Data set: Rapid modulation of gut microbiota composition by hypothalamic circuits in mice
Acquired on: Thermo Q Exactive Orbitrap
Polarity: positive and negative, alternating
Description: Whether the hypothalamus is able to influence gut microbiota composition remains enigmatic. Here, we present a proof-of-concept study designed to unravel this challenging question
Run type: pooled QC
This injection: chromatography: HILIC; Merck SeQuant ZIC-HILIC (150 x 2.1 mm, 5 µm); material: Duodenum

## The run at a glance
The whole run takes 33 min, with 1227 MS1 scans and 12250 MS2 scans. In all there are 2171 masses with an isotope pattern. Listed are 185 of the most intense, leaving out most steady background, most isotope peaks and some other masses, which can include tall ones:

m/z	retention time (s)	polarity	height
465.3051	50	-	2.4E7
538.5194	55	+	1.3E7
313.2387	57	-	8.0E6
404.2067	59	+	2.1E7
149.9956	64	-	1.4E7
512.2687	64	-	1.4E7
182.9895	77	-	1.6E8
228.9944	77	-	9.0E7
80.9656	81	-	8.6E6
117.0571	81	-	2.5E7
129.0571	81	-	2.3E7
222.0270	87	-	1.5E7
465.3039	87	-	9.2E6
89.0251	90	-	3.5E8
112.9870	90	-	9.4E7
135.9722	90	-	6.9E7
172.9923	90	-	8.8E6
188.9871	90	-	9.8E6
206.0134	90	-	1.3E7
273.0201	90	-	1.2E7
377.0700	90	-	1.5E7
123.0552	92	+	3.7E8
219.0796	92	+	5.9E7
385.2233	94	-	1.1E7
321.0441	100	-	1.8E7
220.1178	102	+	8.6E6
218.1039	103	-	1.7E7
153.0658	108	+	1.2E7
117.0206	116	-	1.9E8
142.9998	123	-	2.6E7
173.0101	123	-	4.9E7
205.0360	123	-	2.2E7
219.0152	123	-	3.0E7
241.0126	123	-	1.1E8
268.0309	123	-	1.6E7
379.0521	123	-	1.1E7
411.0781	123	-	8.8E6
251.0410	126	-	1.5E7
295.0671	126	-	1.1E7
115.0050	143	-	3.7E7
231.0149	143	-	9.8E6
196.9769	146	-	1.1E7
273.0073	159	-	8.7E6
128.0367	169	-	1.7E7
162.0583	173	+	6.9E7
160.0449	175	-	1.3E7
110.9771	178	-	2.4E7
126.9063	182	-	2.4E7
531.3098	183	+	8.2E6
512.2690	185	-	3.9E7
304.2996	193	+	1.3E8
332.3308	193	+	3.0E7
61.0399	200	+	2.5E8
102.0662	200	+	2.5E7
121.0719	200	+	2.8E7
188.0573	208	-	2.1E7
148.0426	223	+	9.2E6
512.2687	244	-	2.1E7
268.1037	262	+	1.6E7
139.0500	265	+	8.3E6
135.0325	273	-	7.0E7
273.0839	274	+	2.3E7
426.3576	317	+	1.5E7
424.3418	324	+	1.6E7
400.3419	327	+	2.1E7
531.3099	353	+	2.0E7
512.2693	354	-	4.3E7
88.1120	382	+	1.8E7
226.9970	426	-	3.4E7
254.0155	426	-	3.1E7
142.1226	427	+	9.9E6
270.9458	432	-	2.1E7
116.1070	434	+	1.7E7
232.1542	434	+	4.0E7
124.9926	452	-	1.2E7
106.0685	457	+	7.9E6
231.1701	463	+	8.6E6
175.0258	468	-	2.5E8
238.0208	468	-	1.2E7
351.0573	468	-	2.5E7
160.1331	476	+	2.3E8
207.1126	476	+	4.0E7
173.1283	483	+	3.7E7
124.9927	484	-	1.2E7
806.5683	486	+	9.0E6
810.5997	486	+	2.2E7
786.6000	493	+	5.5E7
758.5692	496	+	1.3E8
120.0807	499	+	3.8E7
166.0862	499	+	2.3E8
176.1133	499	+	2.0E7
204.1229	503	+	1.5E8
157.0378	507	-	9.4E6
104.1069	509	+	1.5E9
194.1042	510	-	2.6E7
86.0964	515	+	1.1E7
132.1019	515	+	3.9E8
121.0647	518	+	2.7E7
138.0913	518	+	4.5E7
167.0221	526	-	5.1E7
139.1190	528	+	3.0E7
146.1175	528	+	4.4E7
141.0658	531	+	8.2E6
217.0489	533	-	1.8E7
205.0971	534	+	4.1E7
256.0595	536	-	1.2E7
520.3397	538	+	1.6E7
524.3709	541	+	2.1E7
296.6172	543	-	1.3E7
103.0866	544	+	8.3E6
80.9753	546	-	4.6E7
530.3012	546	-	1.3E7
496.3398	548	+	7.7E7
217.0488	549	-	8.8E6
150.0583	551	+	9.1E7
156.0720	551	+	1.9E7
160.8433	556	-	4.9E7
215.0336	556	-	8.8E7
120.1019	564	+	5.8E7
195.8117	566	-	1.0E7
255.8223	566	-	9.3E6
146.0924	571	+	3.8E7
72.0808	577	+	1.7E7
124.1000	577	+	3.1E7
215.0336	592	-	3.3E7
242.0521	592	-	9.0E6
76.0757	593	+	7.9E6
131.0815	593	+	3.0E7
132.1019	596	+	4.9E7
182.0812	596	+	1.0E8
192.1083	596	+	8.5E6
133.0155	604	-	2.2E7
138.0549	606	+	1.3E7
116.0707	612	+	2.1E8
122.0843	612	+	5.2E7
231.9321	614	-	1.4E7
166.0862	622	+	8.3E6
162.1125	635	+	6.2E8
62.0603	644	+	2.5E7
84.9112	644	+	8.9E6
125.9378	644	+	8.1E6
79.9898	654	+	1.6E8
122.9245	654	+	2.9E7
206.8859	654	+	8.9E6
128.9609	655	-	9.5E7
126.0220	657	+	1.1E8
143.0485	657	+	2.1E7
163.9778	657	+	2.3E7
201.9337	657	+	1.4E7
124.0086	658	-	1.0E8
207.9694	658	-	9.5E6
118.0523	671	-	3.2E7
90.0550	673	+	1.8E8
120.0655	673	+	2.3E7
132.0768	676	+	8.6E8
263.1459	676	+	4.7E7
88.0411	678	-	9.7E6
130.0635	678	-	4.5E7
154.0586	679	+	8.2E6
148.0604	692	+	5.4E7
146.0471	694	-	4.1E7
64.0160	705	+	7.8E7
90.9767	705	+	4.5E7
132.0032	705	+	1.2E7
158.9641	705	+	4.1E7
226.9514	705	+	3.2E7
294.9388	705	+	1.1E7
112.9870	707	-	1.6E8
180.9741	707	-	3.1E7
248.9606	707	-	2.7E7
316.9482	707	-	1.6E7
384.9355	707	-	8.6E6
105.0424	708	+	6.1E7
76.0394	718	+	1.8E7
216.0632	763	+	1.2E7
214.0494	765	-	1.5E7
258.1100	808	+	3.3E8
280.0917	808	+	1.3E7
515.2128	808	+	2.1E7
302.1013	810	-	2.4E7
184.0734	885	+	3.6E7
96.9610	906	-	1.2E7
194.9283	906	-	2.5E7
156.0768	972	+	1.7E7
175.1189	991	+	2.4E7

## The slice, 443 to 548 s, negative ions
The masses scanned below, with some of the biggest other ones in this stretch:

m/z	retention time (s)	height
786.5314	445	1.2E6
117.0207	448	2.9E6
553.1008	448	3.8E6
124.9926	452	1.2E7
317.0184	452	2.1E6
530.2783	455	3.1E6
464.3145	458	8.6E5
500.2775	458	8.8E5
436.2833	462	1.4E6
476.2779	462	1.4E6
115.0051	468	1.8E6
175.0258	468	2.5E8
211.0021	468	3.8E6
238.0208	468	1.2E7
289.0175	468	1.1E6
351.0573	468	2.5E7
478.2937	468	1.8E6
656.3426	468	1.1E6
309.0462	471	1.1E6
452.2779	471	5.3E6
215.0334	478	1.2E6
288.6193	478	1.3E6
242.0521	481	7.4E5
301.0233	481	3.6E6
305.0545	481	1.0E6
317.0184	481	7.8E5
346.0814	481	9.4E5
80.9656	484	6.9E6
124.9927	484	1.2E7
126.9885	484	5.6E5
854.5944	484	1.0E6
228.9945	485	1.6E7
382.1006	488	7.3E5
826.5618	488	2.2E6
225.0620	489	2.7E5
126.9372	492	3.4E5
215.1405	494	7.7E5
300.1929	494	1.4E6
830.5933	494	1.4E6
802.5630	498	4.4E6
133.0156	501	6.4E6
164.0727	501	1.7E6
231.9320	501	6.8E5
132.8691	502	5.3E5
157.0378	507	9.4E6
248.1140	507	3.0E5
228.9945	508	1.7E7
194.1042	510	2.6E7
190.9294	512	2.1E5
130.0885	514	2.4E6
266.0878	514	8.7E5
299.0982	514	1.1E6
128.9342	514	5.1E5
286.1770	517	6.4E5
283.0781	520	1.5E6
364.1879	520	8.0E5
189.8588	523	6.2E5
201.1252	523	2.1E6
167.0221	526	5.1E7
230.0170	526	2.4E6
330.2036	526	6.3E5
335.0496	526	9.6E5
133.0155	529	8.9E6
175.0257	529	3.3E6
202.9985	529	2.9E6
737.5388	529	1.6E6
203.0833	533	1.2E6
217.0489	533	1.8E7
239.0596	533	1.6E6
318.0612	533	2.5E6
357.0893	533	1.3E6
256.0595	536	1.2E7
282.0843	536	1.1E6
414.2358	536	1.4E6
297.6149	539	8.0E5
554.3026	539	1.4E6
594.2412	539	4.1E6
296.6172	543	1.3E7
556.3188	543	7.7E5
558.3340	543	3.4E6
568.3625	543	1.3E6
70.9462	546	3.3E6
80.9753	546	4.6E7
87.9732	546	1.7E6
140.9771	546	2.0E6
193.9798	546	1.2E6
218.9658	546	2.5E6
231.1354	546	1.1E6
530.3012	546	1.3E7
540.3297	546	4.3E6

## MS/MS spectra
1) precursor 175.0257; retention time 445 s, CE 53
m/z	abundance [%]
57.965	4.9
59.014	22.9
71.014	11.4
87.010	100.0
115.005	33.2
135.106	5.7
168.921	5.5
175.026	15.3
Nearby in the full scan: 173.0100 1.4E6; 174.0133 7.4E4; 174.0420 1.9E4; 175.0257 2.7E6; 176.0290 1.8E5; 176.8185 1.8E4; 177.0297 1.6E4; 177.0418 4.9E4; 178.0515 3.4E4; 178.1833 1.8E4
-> Composition C6H7O6-; not identified further.
Fragment ions:
175.026 C6H7O6- precursor
87.010 C3H3O3- loss of C3H4O3
71.014 C3H3O2-
59.014 C2H3O2-

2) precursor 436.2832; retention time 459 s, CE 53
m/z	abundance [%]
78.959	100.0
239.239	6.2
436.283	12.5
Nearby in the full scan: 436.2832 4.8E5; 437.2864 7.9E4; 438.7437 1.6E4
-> Ion C21H43NO6P-, likely [M-H]- of C21H44NO6P; structure open.
Fragment ions:
436.283 C21H43NO6P- precursor
239.239 C16H31O-
78.959 O3P-

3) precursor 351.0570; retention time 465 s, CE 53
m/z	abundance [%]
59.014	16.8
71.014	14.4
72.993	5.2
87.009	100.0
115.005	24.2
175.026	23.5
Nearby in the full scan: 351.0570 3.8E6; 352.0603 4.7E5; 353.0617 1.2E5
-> Composition C12H15O12-; not identified further.
Fragment ions:
175.026 C6H7O6-
87.009 C3H3O3-
72.993 C2HO3-
71.014 C3H3O2-
59.014 C2H3O2-

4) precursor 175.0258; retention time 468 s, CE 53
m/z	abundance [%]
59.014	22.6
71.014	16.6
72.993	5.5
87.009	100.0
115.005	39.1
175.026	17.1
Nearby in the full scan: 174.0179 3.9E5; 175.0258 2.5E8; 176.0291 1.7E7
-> Composition C6H7O6-; not identified further.
Fragment ions:
175.026 C6H7O6- precursor
87.009 C3H3O3- loss of C3H4O3
72.993 C2HO3-
71.014 C3H3O2-
59.014 C2H3O2-

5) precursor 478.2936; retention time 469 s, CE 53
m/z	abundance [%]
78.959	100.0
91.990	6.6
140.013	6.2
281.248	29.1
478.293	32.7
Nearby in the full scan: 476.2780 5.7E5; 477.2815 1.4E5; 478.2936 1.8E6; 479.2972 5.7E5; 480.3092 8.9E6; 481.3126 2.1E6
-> Fragments are those of a lysophosphatidylethanolamine. Mass fits LPE 18:1, C23H46NO7P, as [M-H]-.
Fragment ions:
478.293 C23H45NO7P- precursor
281.248 C18H33O2-
78.959 O3P-

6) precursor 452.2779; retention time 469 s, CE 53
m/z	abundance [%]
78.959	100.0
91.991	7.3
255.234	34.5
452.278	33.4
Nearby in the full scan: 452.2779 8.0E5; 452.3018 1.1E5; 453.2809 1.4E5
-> Level 3: LPE 16:0 | C21H44NO7P | [M-H]-.
Fragment ions:
452.278 C21H43NO7P- precursor
255.234 C16H31O2-
78.959 O3P-

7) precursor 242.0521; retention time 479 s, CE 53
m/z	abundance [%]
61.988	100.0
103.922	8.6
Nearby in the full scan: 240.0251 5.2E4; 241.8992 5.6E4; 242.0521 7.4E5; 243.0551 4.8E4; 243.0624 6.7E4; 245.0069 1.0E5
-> Best ion formula, uncertain: C6H12NO9-. This scan alone may not settle the call.

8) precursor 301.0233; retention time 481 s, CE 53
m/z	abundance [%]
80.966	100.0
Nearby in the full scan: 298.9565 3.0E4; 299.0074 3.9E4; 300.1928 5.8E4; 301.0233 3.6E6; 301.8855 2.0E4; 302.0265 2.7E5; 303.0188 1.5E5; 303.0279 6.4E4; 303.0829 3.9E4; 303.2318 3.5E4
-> Ion C8H13O10S-, likely [M-H]- of C8H14O10S; structure open.
Fragment ions:
80.966 HO3S-

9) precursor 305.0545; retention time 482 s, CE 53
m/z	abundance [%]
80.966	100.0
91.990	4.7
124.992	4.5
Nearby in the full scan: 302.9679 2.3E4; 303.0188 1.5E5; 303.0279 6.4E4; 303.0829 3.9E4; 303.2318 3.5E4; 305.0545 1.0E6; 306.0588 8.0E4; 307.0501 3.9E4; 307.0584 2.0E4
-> Ranked ion formulas (unconfirmed): C8H17O10S-, score 0.33.

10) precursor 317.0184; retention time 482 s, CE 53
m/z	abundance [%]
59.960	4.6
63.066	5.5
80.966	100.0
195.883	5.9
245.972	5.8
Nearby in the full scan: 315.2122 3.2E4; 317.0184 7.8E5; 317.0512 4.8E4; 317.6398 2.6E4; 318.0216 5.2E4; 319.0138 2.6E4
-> Best ion formula, uncertain: C8H13O11S-.
Fragment ions:
80.966 HO3S-

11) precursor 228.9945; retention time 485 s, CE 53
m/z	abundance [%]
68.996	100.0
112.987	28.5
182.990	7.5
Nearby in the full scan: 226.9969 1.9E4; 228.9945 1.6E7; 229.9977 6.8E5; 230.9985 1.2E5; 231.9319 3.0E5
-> Best ion formula, uncertain: C4H3F6O4-.
Fragment ions:
182.990 C3HF6O2- loss of CH2O2
68.996 CF3-

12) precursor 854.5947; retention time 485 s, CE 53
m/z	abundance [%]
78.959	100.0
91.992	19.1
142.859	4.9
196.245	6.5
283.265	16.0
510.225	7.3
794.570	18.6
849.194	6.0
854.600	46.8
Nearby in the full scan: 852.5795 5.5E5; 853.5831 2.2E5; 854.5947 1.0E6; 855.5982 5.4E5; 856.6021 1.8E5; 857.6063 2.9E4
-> Best ion formula, uncertain: C47H85NO10P-.
Fragment ions:
854.600 C47H85NO10P- precursor
794.570 C45H81NO8P- loss of C2H4O2
283.265 C18H35O2-
78.959 O3P-

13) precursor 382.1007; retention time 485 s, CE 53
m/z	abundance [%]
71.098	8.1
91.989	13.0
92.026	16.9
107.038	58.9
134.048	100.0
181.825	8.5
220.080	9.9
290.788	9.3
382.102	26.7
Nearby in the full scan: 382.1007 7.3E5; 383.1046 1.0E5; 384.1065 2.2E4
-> Composition C14H16N5O8-; not identified further. Class: Purine nucleosides.
Chance of each structure for C14H17N5O8 [M-H]-:
S-N6-succinyladenosine, O=C(O)CC(Nc1ncnc2c1ncn2C1OC(CO)C(O)C1O)C(=O)O: 37%
other: 63%
Fragment ions:
382.102 C14H16N5O8- precursor
134.048 C7H6N2O-•
107.038 C6H5NO-•
92.026 C4H2N3-

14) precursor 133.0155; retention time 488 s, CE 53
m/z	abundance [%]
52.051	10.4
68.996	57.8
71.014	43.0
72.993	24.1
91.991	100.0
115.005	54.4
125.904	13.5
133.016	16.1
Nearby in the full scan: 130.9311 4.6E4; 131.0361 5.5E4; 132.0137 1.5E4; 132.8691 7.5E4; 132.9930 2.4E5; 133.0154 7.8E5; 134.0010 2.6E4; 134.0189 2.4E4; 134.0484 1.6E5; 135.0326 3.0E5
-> Best ion formula, uncertain: C5HN4O-. This scan alone may not settle the call. Much of the strong signal is not assigned to this ion.

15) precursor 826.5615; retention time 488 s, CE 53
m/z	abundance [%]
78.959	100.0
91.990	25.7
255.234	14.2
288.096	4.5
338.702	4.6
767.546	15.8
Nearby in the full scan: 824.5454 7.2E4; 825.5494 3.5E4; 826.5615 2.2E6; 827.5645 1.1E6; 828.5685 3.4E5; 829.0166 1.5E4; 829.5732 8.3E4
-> Best ion formula, uncertain: C45H81NO10P-. This scan alone may not settle the call.
Fragment ions:
767.546 C43H78NO8P-•
255.234 C16H31O2-
78.959 O3P-

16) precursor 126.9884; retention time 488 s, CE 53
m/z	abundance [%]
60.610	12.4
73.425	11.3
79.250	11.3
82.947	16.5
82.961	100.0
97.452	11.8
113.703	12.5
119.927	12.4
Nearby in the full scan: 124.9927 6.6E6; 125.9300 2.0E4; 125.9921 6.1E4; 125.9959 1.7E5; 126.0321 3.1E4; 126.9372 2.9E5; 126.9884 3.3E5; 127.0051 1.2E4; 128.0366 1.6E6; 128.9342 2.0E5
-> Likely inorganic or metal-containing ion. This scan alone may not settle the call. The spectrum may be mixed.

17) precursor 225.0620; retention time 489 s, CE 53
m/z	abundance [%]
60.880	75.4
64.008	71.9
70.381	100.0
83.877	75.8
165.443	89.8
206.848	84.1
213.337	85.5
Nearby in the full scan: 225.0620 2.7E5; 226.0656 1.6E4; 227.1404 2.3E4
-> Best ion formula, uncertain: C7H13O8-. This scan alone may not settle the call. Much of the strong signal is not assigned to this ion.

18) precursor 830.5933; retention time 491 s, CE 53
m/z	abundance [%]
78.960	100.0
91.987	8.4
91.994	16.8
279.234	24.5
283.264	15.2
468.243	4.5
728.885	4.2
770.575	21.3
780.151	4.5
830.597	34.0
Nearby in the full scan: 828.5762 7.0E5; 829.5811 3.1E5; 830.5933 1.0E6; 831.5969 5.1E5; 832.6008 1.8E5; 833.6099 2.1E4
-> Level 3: PC 18:0_18:2 | C44H84NO8P | [M+HCOO]-.
Fragment ions:
830.597 C45H85NO10P- precursor
283.264 C18H35O2-
279.234 C18H31O2-
78.960 O3P-

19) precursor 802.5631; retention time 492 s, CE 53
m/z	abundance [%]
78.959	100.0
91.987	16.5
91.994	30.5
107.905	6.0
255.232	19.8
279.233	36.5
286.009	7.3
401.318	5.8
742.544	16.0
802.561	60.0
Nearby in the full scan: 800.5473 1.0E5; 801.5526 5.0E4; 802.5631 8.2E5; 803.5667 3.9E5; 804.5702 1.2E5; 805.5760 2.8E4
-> phosphatidylcholine; PC 16:0_18:2; C42H80NO8P; [M+HCOO]-. Double-bond positions are not determined.
Fragment ions:
802.561 C43H81NO10P- precursor
279.233 C18H31O2-
255.232 C16H31O2-
78.959 O3P-

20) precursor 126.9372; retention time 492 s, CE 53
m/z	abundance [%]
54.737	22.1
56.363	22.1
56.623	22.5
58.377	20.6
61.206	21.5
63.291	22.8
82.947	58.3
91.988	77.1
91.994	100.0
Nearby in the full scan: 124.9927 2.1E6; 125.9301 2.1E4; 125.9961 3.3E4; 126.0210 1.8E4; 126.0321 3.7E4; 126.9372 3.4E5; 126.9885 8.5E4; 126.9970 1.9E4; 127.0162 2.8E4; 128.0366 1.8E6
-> Likely inorganic or metal-containing ion. This scan alone may not settle the call.

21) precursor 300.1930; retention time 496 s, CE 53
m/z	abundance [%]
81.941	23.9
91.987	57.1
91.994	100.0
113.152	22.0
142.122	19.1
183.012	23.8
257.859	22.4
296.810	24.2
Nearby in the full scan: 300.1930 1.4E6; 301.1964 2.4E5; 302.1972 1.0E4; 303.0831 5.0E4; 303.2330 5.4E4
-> Composition C14H26N3O4-; not identified further. This scan alone may not settle the call. Much of the strong signal is not assigned to this ion.

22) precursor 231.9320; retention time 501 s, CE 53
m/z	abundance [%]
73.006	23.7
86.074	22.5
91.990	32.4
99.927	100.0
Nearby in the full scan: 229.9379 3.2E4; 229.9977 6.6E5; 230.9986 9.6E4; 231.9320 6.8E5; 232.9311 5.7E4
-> Likely inorganic or metal-containing ion. This scan alone may not settle the call.

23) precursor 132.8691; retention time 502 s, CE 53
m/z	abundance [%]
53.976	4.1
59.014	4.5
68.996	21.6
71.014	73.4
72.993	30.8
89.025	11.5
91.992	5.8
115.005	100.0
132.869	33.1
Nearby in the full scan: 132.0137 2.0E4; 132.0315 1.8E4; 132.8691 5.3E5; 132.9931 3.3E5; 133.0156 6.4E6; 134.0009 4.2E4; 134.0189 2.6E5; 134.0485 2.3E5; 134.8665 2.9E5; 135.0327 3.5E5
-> No annotation. The spectrum may be mixed.

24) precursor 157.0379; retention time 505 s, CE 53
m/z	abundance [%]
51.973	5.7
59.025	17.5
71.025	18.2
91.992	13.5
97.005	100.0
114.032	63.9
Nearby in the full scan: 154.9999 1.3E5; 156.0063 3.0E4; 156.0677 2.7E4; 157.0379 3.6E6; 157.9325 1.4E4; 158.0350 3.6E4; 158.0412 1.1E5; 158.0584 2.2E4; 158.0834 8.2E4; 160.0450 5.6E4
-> Losses from the precursor: HNCO to 114.032.

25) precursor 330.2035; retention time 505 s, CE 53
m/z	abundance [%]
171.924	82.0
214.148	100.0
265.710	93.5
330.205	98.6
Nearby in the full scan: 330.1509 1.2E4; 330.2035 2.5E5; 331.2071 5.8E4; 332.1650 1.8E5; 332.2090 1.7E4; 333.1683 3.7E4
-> Composition C15H28N3O5-; not identified further. This scan alone may not settle the call.

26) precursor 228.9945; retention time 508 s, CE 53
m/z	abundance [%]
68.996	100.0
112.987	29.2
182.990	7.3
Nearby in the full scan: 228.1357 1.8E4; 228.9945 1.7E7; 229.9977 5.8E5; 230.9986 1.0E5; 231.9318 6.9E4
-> Best ion formula, uncertain: C4H3F6O4-.
Fragment ions:
182.990 C3HF6O2- loss of CH2O2
68.996 CF3-

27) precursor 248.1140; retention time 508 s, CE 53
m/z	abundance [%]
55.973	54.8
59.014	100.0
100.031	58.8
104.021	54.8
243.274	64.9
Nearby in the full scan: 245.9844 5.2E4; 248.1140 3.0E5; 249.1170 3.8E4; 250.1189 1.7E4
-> Best ion formula, uncertain: C10H18NO6-. Much of the strong signal is not assigned to this ion.

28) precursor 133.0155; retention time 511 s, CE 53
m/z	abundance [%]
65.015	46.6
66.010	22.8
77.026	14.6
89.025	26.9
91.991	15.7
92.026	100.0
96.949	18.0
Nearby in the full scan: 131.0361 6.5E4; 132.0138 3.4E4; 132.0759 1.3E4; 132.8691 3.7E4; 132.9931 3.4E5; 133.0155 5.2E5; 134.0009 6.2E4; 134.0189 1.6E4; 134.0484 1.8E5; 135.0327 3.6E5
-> Best ion formula, uncertain: C5HN4O-. Much of the strong signal is not assigned to this ion.

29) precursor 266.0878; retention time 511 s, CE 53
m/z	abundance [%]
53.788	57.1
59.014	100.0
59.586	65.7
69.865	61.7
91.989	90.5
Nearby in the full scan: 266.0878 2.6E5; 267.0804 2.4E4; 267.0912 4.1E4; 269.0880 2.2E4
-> Composition C9H16NO8-; not identified further. This scan alone may not settle the call. Much of the strong signal is not assigned to this ion.

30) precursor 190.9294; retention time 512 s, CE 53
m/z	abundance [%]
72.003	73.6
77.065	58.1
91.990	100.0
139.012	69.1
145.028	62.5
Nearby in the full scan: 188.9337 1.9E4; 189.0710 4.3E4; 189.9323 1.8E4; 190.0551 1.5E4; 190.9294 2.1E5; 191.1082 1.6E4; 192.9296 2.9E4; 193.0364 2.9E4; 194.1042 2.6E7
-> Likely inorganic or metal-containing ion. This scan alone may not settle the call.

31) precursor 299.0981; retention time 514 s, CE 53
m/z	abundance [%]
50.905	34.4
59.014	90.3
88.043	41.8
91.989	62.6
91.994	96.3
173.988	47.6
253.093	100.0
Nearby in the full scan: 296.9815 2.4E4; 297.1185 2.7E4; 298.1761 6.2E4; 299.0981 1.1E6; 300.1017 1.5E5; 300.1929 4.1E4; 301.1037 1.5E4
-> Best ion formula, uncertain: C10H19O10-. Much of the strong signal is not assigned to this ion.

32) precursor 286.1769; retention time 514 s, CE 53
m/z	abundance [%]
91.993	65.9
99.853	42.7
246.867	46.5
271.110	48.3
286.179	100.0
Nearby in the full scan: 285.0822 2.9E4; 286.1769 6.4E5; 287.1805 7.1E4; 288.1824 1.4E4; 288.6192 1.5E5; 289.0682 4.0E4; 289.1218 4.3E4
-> Composition C13H24N3O4-; not identified further. This scan alone may not settle the call. Much of the strong signal is not assigned to this ion.

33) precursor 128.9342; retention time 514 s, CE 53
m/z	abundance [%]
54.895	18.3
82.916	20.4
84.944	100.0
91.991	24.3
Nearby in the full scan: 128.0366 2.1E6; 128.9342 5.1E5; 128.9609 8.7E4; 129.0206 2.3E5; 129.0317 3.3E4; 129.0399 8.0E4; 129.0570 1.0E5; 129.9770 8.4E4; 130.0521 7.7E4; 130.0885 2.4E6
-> Likely inorganic or metal-containing ion. The spectrum may be mixed.

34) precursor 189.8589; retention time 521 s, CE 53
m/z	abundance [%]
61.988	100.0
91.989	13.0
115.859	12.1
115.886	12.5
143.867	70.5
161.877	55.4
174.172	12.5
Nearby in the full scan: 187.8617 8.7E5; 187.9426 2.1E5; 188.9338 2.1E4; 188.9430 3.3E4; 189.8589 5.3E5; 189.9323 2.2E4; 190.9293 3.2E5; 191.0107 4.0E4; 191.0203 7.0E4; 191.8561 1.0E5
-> Losses from the precursor: C2H2O3 to 115.859.

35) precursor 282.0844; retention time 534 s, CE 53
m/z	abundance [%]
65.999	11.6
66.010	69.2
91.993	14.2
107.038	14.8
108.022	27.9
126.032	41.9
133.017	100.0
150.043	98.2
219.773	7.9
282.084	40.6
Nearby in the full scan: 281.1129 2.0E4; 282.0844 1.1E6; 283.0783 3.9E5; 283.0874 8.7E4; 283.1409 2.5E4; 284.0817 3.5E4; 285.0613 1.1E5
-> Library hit: Guanosine; C10H13N5O5; [M-H]-; Nc1nc(=O)c2ncn(C3OC(CO)C(O)C3O)c2[nH]1.
Fragment ions:
282.084 C10H12N5O5- precursor
126.032 C6H6O3-•
108.022 C6H4O2-•
107.038 C6H5NO-•
65.999 C3NO-

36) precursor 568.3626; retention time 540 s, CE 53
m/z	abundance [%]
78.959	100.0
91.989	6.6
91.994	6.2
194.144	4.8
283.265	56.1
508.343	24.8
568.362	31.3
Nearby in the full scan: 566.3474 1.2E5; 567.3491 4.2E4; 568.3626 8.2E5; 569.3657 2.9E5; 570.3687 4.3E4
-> [M+HCOO]- of LPC 18:0, C26H54NO7P (rule-based lipid annotation).
Fragment ions:
568.362 C27H55NO9P- precursor
283.265 C18H35O2-
78.959 O3P-

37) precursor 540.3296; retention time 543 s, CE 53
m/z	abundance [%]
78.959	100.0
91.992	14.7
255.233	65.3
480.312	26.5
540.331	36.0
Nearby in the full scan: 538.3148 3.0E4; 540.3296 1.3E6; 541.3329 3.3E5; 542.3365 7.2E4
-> Fragments are those of a lysophosphatidylcholine. Mass fits LPC 16:0, C24H50NO7P, as [M+HCOO]-.
Fragment ions:
540.331 C25H51NO9P- precursor
255.233 C16H31O2-
78.959 O3P-

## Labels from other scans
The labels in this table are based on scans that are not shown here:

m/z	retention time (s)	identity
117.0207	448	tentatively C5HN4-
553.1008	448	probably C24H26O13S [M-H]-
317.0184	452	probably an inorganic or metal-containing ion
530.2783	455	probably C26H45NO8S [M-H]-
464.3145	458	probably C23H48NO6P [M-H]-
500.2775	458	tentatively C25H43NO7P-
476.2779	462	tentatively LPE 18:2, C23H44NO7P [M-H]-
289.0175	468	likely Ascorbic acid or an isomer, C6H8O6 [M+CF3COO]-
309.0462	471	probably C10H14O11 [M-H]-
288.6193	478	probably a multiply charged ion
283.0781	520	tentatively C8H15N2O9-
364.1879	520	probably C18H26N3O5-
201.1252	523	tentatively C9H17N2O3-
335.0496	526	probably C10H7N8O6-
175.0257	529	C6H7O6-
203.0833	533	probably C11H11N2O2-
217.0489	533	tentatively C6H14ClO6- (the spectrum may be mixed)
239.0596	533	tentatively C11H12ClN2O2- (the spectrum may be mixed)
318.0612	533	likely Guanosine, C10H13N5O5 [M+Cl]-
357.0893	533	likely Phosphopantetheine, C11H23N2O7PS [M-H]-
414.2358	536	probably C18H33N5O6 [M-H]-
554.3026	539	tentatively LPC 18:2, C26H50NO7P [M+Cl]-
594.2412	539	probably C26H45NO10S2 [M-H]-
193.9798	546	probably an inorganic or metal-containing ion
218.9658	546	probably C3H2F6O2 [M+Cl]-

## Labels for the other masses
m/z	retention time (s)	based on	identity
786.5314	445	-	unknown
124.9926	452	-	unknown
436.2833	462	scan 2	probably C21H44NO6P [M-H]-
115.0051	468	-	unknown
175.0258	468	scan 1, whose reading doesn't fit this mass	unknown
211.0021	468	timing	probably [M+Cl]- of the molecule that gives 289.0175 (likely Ascorbic acid or an isomer)
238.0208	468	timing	probably [M+NO3]- of the molecule that gives 289.0175 (likely Ascorbic acid or an isomer)
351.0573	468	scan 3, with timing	probably [2M-H]- of the molecule that gives 289.0175 (likely Ascorbic acid or an isomer)
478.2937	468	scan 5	LPE 18:1, C23H46NO7P [M-H]-
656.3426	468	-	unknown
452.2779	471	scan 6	LPE 16:0, C21H44NO7P [M-H]-
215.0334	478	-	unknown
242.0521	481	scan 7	tentatively C6H12NO9-
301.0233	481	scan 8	probably C8H14O10S [M-H]-
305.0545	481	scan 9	unknown
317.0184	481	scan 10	tentatively C8H13O11S-
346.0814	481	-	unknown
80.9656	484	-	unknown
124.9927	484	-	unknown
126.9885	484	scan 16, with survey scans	probably an isotope peak of 124.9927
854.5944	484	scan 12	tentatively C47H85NO10P-
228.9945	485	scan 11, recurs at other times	tentatively C4H3F6O4- (perhaps background, or a peak's tail)
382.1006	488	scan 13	C14H16N5O8-
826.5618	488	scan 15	tentatively C45H81NO10P-
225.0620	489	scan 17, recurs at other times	tentatively C7H13O8- (the spectrum may be mixed) (perhaps background, or a peak's tail)
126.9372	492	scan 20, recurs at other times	probably an inorganic or metal-containing ion (perhaps background, or a peak's tail)
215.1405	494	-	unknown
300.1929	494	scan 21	probably C14H26N3O4- (the spectrum may be mixed)
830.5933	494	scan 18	PC 18:0_18:2, C44H84NO8P [M+HCOO]-
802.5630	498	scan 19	PC 16:0_18:2, C42H80NO8P [M+HCOO]-
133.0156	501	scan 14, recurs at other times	tentatively C5HN4O- (the spectrum may be mixed) (perhaps background, or a peak's tail)
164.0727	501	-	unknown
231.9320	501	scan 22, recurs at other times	probably an inorganic or metal-containing ion (perhaps background, or a peak's tail)
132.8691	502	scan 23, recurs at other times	unknown (perhaps background, or a peak's tail)
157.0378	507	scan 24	unknown
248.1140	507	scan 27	tentatively C10H18NO6- (the spectrum may be mixed)
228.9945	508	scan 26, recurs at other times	tentatively C4H3F6O4- (perhaps background, or a peak's tail)
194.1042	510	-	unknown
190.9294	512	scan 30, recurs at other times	probably an inorganic or metal-containing ion (perhaps background, or a peak's tail)
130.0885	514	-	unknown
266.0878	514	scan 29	probably C9H16NO8- (the spectrum may be mixed)
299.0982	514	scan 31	tentatively C10H19O10- (the spectrum may be mixed)
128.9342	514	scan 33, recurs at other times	probably an inorganic or metal-containing ion (perhaps background, or a peak's tail)
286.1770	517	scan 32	probably C13H24N3O4- (the spectrum may be mixed)
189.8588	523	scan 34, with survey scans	probably an isotope peak of 187.8617
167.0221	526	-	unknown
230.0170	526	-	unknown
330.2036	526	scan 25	probably C15H28N3O5-
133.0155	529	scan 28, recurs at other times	tentatively C5HN4O- (the spectrum may be mixed) (perhaps background, or a peak's tail)
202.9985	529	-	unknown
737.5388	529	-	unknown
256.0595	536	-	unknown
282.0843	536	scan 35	putatively Guanosine, C10H13N5O5 [M-H]-
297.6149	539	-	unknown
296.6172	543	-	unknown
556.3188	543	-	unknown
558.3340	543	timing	probably [M+Cl]- of the molecule that gives 568.3625 (LPC 18:0)
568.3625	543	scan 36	LPC 18:0, C26H54NO7P [M+HCOO]-
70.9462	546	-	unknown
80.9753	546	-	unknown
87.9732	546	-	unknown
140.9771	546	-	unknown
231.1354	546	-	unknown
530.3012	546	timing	probably [M+Cl]- of the molecule that gives 540.3297 (LPC 16:0)
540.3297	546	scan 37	LPC 16:0, C24H50NO7P [M+HCOO]-

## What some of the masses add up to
- At 468 s, 4 masses probably come from one molecule, likely Ascorbic acid or an isomer (C6H8O6): 289.0175 [M+CF3COO]-, 211.0021 [M+Cl]-, 238.0208 [M+NO3]- and 351.0573 [2M-H]-.
- At 543 s, 2 masses probably come from one molecule, LPC 18:0 (C26H54NO7P): 568.3625 [M+HCOO]- and 558.3340 [M+Cl]-.
- At 546 s, 2 masses probably come from one molecule, LPC 16:0 (C24H50NO7P): 540.3297 [M+HCOO]- and 530.3012 [M+Cl]-.